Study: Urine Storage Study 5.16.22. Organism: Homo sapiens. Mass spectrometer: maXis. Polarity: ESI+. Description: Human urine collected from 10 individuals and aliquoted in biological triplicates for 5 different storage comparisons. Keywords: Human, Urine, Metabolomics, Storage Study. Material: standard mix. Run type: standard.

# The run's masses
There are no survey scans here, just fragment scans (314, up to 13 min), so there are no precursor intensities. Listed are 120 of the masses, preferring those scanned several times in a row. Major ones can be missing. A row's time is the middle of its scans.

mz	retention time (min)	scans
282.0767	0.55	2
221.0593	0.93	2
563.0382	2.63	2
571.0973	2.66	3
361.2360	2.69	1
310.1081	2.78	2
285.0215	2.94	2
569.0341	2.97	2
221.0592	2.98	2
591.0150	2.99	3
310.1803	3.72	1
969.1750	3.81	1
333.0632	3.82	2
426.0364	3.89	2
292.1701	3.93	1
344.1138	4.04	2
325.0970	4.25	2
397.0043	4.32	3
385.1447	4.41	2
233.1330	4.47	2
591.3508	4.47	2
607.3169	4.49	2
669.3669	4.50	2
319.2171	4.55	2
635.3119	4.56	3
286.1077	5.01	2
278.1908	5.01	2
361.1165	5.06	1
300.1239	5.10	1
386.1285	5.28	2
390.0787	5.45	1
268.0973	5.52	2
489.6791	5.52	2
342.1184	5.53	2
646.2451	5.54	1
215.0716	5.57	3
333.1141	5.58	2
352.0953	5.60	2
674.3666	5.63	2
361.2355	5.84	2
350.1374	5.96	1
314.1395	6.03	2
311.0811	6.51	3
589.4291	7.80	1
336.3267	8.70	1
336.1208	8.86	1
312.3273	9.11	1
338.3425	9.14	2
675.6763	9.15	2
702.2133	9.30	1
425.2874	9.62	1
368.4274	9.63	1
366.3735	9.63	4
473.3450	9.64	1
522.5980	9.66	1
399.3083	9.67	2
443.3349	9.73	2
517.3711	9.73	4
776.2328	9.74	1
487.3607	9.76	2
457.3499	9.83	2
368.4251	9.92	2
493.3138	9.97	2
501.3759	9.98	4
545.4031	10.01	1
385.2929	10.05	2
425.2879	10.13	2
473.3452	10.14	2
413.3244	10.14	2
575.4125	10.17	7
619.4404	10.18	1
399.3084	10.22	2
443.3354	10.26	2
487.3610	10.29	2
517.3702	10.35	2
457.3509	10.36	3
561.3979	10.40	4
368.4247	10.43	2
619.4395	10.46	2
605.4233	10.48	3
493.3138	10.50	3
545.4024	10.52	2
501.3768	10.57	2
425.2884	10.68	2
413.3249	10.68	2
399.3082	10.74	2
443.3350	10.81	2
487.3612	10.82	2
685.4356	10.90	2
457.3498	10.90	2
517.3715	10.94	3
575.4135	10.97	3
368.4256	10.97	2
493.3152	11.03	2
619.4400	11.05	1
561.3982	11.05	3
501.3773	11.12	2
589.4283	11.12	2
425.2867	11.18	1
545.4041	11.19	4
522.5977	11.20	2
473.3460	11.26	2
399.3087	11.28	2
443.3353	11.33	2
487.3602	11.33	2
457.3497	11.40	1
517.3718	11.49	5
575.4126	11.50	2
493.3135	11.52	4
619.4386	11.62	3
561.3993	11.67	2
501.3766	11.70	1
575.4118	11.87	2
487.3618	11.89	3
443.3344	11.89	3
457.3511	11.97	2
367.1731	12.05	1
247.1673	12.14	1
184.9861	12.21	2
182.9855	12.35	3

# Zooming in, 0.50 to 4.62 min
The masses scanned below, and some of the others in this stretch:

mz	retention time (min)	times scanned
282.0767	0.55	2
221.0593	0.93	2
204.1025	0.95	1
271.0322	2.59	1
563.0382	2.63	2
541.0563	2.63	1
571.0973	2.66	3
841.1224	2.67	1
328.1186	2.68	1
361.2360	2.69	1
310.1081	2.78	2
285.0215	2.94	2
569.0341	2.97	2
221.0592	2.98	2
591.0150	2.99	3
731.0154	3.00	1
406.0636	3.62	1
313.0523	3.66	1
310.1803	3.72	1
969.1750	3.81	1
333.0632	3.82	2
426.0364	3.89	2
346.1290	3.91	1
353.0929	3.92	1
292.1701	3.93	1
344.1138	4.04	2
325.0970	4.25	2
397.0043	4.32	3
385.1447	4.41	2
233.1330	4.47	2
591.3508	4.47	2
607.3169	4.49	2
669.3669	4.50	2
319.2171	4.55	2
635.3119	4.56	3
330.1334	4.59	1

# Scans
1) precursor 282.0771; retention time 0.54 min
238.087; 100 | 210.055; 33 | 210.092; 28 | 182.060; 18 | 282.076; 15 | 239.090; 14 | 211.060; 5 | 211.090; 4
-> Likely formula C16H11NO4 ([M+H]+, ion C16H12NO4+). (p = 0.81).
Peak formulas, by exact mass:
- 182.060 = C12H8NO+
- 210.055 = C13H8NO2+ loss of C3H4O2
- 210.092 = C14H12NO+ loss of C2O3
- 238.087 = C15H12NO2+ loss of CO2
- 282.076 = C16H12NO4+ precursor

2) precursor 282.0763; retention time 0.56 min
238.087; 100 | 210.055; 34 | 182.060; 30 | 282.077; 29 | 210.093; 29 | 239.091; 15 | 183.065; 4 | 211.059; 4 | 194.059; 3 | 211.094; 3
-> Likely formula C16H11NO4 ([M+H]+, ion C16H12NO4+). (p = 0.81).
Peak formulas, by exact mass:
- 182.060 = C12H8NO+
- 210.055 = C13H8NO2+ loss of C3H4O2
- 210.093 = C14H12NO+ loss of C2O3
- 238.087 = C15H12NO2+ loss of CO2
- 282.077 = C16H12NO4+ precursor

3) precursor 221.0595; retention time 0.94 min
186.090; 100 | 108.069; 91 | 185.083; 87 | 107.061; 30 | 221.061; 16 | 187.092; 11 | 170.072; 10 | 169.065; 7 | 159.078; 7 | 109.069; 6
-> Likely formula C10H9ClN4 ([M+H]+, ion C10H10ClN4+). (p = 0.96).
Peak formulas, by exact mass:
- 107.061 = C6H7N2+
- 170.072 = C10H8N3+ loss of H2ClN
- 185.083 = C10H9N4+ loss of HCl
Possible structures for C10H9ClN4 [M+H]+ (probability):
- 0.19 4-N-(6-chloropyridazin-3-yl)benzene-1,4-diamine, Nc1ccc(Nc2ccc(Cl)nn2)cc1
- 0.04 4-N-(5-chloropyrimidin-2-yl)benzene-1,4-diamine, Nc1ccc(Nc2ncc(Cl)cn2)cc1
- 0.03 Nc1ccc(Nc2nccc(Cl)n2)cc1 (in silico)
- 0.74 something else

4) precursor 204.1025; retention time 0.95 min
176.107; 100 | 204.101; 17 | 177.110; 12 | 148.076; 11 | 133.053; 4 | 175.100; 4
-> Tentative composition C12H14NO2+. (p = 0.50).
Peak formulas, by exact mass:
- 148.076 = C9H10NO+ loss of C3H4O
- 176.107 = C11H14NO+ loss of CO
- 204.101 = C12H14NO2+ precursor
Possible structures for C12H13NO2 [M+H]+ (probability):
- 0.30 1-ethyl-5-hydroxy-2-methylindole-3-carbaldehyde, CCn1c(C)c(C=O)c2cc(O)ccc21
- 0.70 something else

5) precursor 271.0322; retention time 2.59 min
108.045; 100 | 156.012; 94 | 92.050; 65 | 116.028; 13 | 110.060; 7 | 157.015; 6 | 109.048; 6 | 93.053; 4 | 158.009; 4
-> [M+H]+ of sulfamethizole (C9H10N4O2S2); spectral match. Cc1nnc(NS(=O)(=O)c2ccc(N)cc2)s1 Isomers are not excluded.
Peak formulas, by exact mass:
- 92.050 = C6H6N+
- 108.045 = C6H6NO+
- 110.060 = C6H8NO+
- 116.028 = C3H6N3S+
- 156.012 = C6H6NO2S+

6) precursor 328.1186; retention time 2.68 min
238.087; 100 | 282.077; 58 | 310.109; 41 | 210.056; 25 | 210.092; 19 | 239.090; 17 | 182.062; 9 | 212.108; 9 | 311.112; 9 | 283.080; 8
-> Likely formula C18H17NO5 ([M+H]+, ion C18H18NO5+). (p = 0.96).
Peak formulas, by exact mass:
- 210.056 = C13H8NO2+
- 210.092 = C14H12NO+
- 212.108 = C14H14NO+
- 238.087 = C15H12NO2+ loss of C3H6O3
- 282.077 = C16H12NO4+ loss of C2H6O
- 310.109 = C18H16NO4+ loss of H2O

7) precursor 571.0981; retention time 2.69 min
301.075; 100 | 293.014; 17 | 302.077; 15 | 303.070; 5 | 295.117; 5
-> Ranked ion formulas (unconfirmed): C16H27O22+ 0.11. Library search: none.

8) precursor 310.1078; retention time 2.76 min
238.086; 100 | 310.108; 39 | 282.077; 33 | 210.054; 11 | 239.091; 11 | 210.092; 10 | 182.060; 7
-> Tentative composition C18H16NO4+. (p = 0.58).
Peak formulas, by exact mass:
- 182.060 = C12H8NO+
- 210.054 = C13H8NO2+
- 210.092 = C14H12NO+
- 238.086 = C15H12NO2+ loss of C3H4O2
- 282.077 = C16H12NO4+ loss of C2H4
- 310.108 = C18H16NO4+ precursor

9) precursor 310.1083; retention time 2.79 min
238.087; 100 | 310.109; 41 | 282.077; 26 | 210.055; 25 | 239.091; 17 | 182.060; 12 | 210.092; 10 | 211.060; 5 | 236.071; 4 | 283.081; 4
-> Tentative composition C18H16NO4+. (p = 0.58).
Peak formulas, by exact mass:
- 182.060 = C12H8NO+
- 210.055 = C13H8NO2+
- 210.092 = C14H12NO+
- 236.071 = C15H10NO2+ loss of C3H6O2
- 238.087 = C15H12NO2+ loss of C3H4O2
- 282.077 = C16H12NO4+ loss of C2H4
- 310.109 = C18H16NO4+ precursor

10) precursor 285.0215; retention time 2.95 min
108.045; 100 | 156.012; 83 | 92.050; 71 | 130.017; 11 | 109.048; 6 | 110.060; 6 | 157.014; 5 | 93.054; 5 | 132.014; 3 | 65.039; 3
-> C10H9ClN4O2S, seen as [M+H]+. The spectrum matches Sulfachloropyridazine, Nc1ccc(S(=O)(=O)Nc2ccc(Cl)nn2)cc1 (MSI level 2).
Peak formulas, by exact mass:
- 65.039 = C5H5+
- 92.050 = C6H6N+
- 108.045 = C6H6NO+
- 110.060 = C6H8NO+
- 130.017 = C4H5ClN3+
- 156.012 = C6H6NO2S+

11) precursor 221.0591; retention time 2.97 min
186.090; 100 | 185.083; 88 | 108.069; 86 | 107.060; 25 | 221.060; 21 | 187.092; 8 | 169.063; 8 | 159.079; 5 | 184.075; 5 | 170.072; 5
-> Likely formula C10H9ClN4 ([M+H]+, ion C10H10ClN4+). (p = 0.95).
Peak formulas, by exact mass:
- 107.060 = C6H7N2+
- 170.072 = C10H8N3+ loss of H2ClN
- 185.083 = C10H9N4+ loss of HCl
- 221.060 = C10H10ClN4+ precursor
Possible structures for C10H9ClN4 [M+H]+ (probability):
- 0.15 4-N-(6-chloropyridazin-3-yl)benzene-1,4-diamine, Nc1ccc(Nc2ccc(Cl)nn2)cc1
- 0.04 4-N-(5-chloropyrimidin-2-yl)benzene-1,4-diamine, Nc1ccc(Nc2ncc(Cl)cn2)cc1
- 0.03 Nc1ccc(Nc2nccc(Cl)n2)cc1 (in silico)
- 0.78 something else

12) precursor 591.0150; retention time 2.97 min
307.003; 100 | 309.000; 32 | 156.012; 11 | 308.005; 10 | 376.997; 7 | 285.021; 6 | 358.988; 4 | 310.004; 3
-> Elutes with scan 10, and the two masses fit one molecule, C10H9ClN4O2S, as [M+H]+ there and [2M+Na]+ here. The ion is then C20H18Cl2N8NaO4S2+.

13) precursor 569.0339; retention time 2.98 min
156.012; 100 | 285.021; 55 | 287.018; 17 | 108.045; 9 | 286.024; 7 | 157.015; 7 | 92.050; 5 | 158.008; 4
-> Appears at about the same time as scan 10, and the two masses fit one molecule, C10H9ClN4O2S, as [M+H]+ there and [2M+H]+ here. The ion is then C20H19Cl2N8O4S2+.
Peak formulas, by exact mass:
- 92.050 = C6H6N+
- 108.045 = C6H6NO+
- 156.012 = C6H6NO2S+

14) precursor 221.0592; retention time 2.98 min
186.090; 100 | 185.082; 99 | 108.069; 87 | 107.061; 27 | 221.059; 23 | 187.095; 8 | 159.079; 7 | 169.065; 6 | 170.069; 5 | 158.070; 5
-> Likely formula C10H9ClN4 ([M+H]+, ion C10H10ClN4+). This scan alone may not settle the call. (p = 0.91).
Peak formulas, by exact mass:
- 107.061 = C6H7N2+
- 158.070 = C9H8N3+ loss of CH2ClN
- 185.082 = C10H9N4+ loss of HCl
- 221.059 = C10H10ClN4+ precursor
Possible structures for C10H9ClN4 [M+H]+ (probability):
- 0.26 4-N-(6-chloropyridazin-3-yl)benzene-1,4-diamine, Nc1ccc(Nc2ccc(Cl)nn2)cc1
- 0.04 4-N-(5-chloropyrimidin-2-yl)benzene-1,4-diamine, Nc1ccc(Nc2ncc(Cl)cn2)cc1
- 0.03 Nc1ccc(Nc2nccc(Cl)n2)cc1 (in silico)
- 0.67 something else

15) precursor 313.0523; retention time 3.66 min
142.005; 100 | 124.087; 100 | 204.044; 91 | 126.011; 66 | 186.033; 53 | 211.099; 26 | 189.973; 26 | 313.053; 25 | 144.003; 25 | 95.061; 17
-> Tentatively Cc1cc(C)nc(NS(=O)(=O)c2ccc(N)c(Cl)c2)n1 (C12H13ClN4O2S, [M+H]+). (p = 0.64). Likely class: Benzene and substituted derivatives.
Peak formulas, by exact mass:
- 95.061 = C5H7N2+
- 124.087 = C6H10N3+
- 186.033 = C6H8N3O2S+
- 189.973 = C6H5ClNO2S+
- 313.053 = C12H14ClN4O2S+ precursor
Possible structures for C12H13ClN4O2S [M+H]+ (probability):
- 0.64 Cc1cc(C)nc(NS(=O)(=O)c2ccc(N)c(Cl)c2)n1
- 0.05 Cc1cc(C)nc(NS(=O)(=O)c2ccc(N)cc2Cl)n1
- 0.31 something else

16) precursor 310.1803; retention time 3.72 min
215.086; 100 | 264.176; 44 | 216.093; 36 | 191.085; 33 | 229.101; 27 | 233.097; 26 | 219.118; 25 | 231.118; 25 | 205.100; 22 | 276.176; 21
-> Ion formula C20H24NO2+; adduct and structure open. (p = 0.97). Likely class: Dibenzocycloheptenes.
Peak formulas, by exact mass:
- 191.085 = C15H11+
- 205.100 = C16H13+
- 215.086 = C17H11+
- 219.118 = C17H15+ loss of C3H9NO2
- 229.101 = C18H13+
- 231.118 = C18H15+
- 233.097 = C17H13O+
- 264.176 = C19H22N+ loss of CH2O2

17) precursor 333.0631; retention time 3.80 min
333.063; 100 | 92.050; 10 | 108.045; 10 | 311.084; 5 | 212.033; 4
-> Likely Sulfadimethoxine, COc1cc(NS(=O)(=O)c2ccc(N)cc2)nc(OC)n1 (C12H14N4O4S, [M+Na]+). (p = 0.73). Likely class: Benzene and substituted derivatives. This ion alone may not settle the call.
Peak formulas, by exact mass:
- 92.050 = C6H6N+
- 108.045 = C6H6NO+
- 333.063 = C12H14N4NaO4S+ precursor

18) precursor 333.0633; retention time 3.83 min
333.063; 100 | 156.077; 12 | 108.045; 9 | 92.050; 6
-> Tentatively Sulfadimethoxine, COc1cc(NS(=O)(=O)c2ccc(N)cc2)nc(OC)n1 (C12H14N4O4S, [M+Na]+). (p = 0.54). Likely class: Benzene and substituted derivatives. This ion alone may not settle the call.
Peak formulas, by exact mass:
- 92.050 = C6H6N+
- 108.045 = C6H6NO+
- 333.063 = C12H14N4NaO4S+ precursor

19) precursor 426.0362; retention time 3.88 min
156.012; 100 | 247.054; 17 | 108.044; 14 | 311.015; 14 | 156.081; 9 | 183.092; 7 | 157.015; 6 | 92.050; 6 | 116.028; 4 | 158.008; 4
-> Likely formula C15H15N5O4S3 ([M+H]+, ion C15H16N5O4S3+). (p = 0.98).
Peak formulas, by exact mass:
- 92.050 = C6H6N+
- 108.044 = C6H6NO+
- 116.028 = C3H6N3S+
- 156.012 = C6H6NO2S+
- 156.081 = C11H10N+
Possible structures for C15H15N5O4S3 [M+H]+ (probability):
- 0.22 Cc1nnc(NS(=O)(=O)c2ccc(NS(=O)(=O)c3ccc(N)cc3)cc2)s1 (in silico)
- 0.78 something else

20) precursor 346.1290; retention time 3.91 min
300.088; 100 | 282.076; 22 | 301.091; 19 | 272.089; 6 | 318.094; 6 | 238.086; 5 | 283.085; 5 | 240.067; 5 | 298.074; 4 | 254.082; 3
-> Likely formula C18H19NO6 ([M+H]+, ion C18H20NO6+). (p = 0.85).
Peak formulas, by exact mass:
- 238.086 = C15H12NO2+
- 240.067 = C14H10NO3+
- 272.089 = C15H14NO4+ loss of C3H6O2
- 282.076 = C16H12NO4+
- 300.088 = C16H14NO5+ loss of C2H6O
- 318.094 = C16H16NO6+ loss of C2H4

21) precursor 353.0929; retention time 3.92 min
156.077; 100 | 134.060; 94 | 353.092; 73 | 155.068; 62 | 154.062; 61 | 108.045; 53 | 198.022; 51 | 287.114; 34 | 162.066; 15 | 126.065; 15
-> Neutral formula C14H16N4O5S ([M+H]+); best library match N4-Acetylsulfadimethoxine, SMILES n1c(OC)cc(OC)nc1NS(=O)(=O)c1ccc(NC(C)=O)cc1. Class: Benzene and substituted derivatives.
Peak formulas, by exact mass:
- 108.045 = C6H6NO+
- 126.065 = C5H8N3O+
- 134.060 = C8H8NO+
- 162.066 = C8H8N3O+
- 198.022 = C8H8NO3S+
- 287.114 = C14H15N4O3+ loss of H2O2S
- 353.092 = C14H17N4O5S+ precursor

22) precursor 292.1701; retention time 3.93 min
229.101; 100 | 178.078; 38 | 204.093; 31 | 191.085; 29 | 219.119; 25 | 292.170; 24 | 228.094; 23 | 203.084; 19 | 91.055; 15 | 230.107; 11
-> Likely formula C20H21NO ([M+H]+, ion C20H22NO+). (p = 0.95).
Peak formulas, by exact mass:
- 91.055 = C7H7+
- 191.085 = C15H11+
- 203.084 = C16H11+ loss of C4H11NO
- 229.101 = C18H13+
- 292.170 = C20H22NO+ precursor
Possible structures for C20H21NO [M+H]+ (probability):
- 0.25 CN(C)CCC=C1c2ccccc2C2OC2c2ccccc21
- 0.11 CN(C)CCC=C1c2ccccc2CC(=O)c2ccccc21 (in silico)
- 0.64 something else

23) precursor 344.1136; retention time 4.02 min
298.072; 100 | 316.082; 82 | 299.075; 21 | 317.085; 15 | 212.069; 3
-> Likely formula C18H17NO6 ([M+H]+, ion C18H18NO6+). (p = 0.74).
Peak formulas, by exact mass:
- 298.072 = C16H12NO5+ loss of C2H6O
- 316.082 = C16H14NO6+ loss of C2H4

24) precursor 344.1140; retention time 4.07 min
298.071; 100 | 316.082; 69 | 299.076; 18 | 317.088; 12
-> Likely formula C18H17NO6 ([M+H]+, ion C18H18NO6+). (p = 0.98).
Peak formulas, by exact mass:
- 298.071 = C16H12NO5+ loss of C2H6O
- 316.082 = C16H14NO6+ loss of C2H4

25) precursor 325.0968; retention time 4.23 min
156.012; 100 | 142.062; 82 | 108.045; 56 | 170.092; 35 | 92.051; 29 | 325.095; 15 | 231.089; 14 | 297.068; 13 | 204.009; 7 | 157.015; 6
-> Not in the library, but it fragments like sulfacytine (CCn1ccc(NS(=O)(=O)c2ccc(N)cc2)nc1=O) offset by +30.0106 = +CH2O. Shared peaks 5, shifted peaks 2. That gives C13H16N4O4S ([M+H]+). The scaffold is a hypothesis.
Peak formulas, by exact mass:
- 92.051 = C6H6N+
- 108.045 = C6H6NO+
- 142.062 = C5H8N3O2+
- 156.012 = C6H6NO2S+
- 170.092 = C7H12N3O2+
- 325.095 = C13H17N4O4S+ precursor

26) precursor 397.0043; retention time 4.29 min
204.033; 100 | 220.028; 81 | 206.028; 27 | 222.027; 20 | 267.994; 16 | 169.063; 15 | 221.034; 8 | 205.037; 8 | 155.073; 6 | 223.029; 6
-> Likely formula C14H10Cl2N6O2S ([M+H]+, ion C14H11Cl2N6O2S+). (p = 0.74) Likely class: Benzene and substituted derivatives.

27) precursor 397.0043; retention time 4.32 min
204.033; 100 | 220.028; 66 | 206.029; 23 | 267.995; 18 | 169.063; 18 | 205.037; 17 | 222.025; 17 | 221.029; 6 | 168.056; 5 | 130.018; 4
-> Likely formula C14H10Cl2N6O2S ([M+H]+, ion C14H11Cl2N6O2S+). (p = 0.74). Likely class: Benzene and substituted derivatives.
Peak formulas, by exact mass:
- 267.995 = C10H7ClN3O2S+

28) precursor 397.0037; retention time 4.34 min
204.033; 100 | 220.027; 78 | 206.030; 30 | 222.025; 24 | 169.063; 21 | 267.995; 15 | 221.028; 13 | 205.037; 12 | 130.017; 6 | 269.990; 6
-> Likely formula C14H10Cl2N6O2S ([M+H]+, ion C14H11Cl2N6O2S+). (p = 0.73). Likely class: Benzene and substituted derivatives.
Peak formulas, by exact mass:
- 267.995 = C10H7ClN3O2S+

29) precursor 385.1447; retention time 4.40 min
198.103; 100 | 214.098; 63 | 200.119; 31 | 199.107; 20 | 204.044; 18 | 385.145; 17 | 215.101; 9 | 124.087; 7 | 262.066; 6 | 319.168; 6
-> Likely formula C18H20N6O2S ([M+H]+, ion C18H21N6O2S+). (p = 0.97).
Peak formulas, by exact mass:
- 124.087 = C6H10N3+
- 200.119 = C12H14N3+
- 214.098 = C12H12N3O+
- 319.168 = C18H19N6+ loss of H2O2S
- 385.145 = C18H21N6O2S+ precursor
Possible structures for C18H20N6O2S [M+H]+ (probability):
- 0.23 Cc1cc(C)nc(Nc2ccc(S(=O)(=O)Nc3nc(C)cc(C)n3)cc2)n1 (in silico)
- 0.77 something else

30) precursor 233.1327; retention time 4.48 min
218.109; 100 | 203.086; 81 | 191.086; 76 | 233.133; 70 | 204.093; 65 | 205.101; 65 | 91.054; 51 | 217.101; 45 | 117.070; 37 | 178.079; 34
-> Ion formula C18H17+; adduct and structure open. (p = 1.00).
Peak formulas, by exact mass:
- 91.054 = C7H7+
- 117.070 = C9H9+
- 191.086 = C15H11+ loss of C3H6
- 203.086 = C16H11+ loss of C2H6
- 205.101 = C16H13+ loss of C2H4
- 217.101 = C17H13+ loss of CH4
- 233.133 = C18H17+ precursor

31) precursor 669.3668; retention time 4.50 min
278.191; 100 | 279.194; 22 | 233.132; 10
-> Ion formula C42H50N2NaO4+; adduct and structure open. (p = 0.91).
Peak formulas, by exact mass:
- 233.132 = C18H17+
- 278.191 = C20H24N+
Possible structures for C21H25NO2 [2M+Na]+ (probability):
- 0.15 CN(C)CCCC1(OC=O)c2ccccc2CCc2ccccc21 (in silico)
- 0.85 something else

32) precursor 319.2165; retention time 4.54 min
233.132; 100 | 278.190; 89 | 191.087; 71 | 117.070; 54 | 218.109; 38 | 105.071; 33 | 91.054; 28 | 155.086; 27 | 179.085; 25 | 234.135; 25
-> Ion formula C22H27N2+; adduct and structure open. (p = 0.93). Likely class: Dibenzocycloheptenes.
Peak formulas, by exact mass:
- 91.054 = C7H7+
- 105.071 = C8H9+
- 117.070 = C9H9+
- 155.086 = C12H11+
- 179.085 = C14H11+
- 191.087 = C15H11+
- 233.132 = C18H17+ loss of C4H10N2
- 278.190 = C20H24N+ loss of C2H3N

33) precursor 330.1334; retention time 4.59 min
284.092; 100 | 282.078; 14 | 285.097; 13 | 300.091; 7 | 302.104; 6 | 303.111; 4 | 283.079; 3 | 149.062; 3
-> Likely formula C18H19NO5 ([M+H]+, ion C18H20NO5+). (p = 0.75).
Peak formulas, by exact mass:
- 282.078 = C16H12NO4+
- 284.092 = C16H14NO4+ loss of C2H6O
- 302.104 = C16H16NO5+ loss of C2H4

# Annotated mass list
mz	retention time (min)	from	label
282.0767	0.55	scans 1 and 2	probably C16H11NO4 [M+H]+
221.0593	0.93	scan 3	probably C10H9ClN4 [M+H]+
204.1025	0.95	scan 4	tentatively C12H14NO2+
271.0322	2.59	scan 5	putatively sulfamethizole, C9H10N4O2S2 [M+H]+, often an added standard
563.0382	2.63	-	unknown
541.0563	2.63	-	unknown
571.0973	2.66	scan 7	unknown
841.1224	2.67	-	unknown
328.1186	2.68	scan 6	probably C18H17NO5 [M+H]+
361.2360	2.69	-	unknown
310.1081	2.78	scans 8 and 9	tentatively C18H16NO4+
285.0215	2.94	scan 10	putatively Sulfachloropyridazine, C10H9ClN4O2S [M+H]+, often an added standard
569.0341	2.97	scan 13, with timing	probably [2M+H]+ of the molecule that gives 285.0215 (putatively Sulfachloropyridazine), often an added standard
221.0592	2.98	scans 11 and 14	probably C10H9ClN4 [M+H]+
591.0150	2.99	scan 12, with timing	probably [2M+Na]+ of the molecule that gives 285.0215 (putatively Sulfachloropyridazine), often an added standard
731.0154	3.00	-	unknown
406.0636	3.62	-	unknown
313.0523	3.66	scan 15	tentatively Cc1cc(C)nc(NS(=O)(=O)c2ccc(N)c(Cl)c2)n1, C12H13ClN4O2S [M+H]+, often an added standard
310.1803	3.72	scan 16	C20H24NO2+
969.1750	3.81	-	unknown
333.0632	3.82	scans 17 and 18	likely Sulfadimethoxine, C12H14N4O4S [M+Na]+, often an added standard
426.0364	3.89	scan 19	probably C15H15N5O4S3 [M+H]+
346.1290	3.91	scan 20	probably C18H19NO6 [M+H]+
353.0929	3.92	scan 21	putatively N4-Acetylsulfadimethoxine, C14H16N4O5S [M+H]+
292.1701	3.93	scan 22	probably C20H21NO [M+H]+
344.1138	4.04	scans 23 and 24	probably C18H17NO6 [M+H]+
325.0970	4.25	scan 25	probably C13H16N4O4S [M+H]+
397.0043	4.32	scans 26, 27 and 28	probably C14H10Cl2N6O2S [M+H]+
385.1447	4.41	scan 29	probably C18H20N6O2S [M+H]+
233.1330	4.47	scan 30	C18H17+
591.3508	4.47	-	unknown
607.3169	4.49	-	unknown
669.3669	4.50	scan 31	C42H50N2NaO4+
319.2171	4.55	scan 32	C22H27N2+
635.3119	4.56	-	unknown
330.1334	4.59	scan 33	probably C18H19NO5 [M+H]+

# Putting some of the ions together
- At 2.94 min, 3 masses probably come from one molecule, putatively Sulfachloropyridazine (C10H9ClN4O2S), often an added standard: 285.0215 [M+H]+, 569.0341 [2M+H]+ and 591.0150 [2M+Na]+.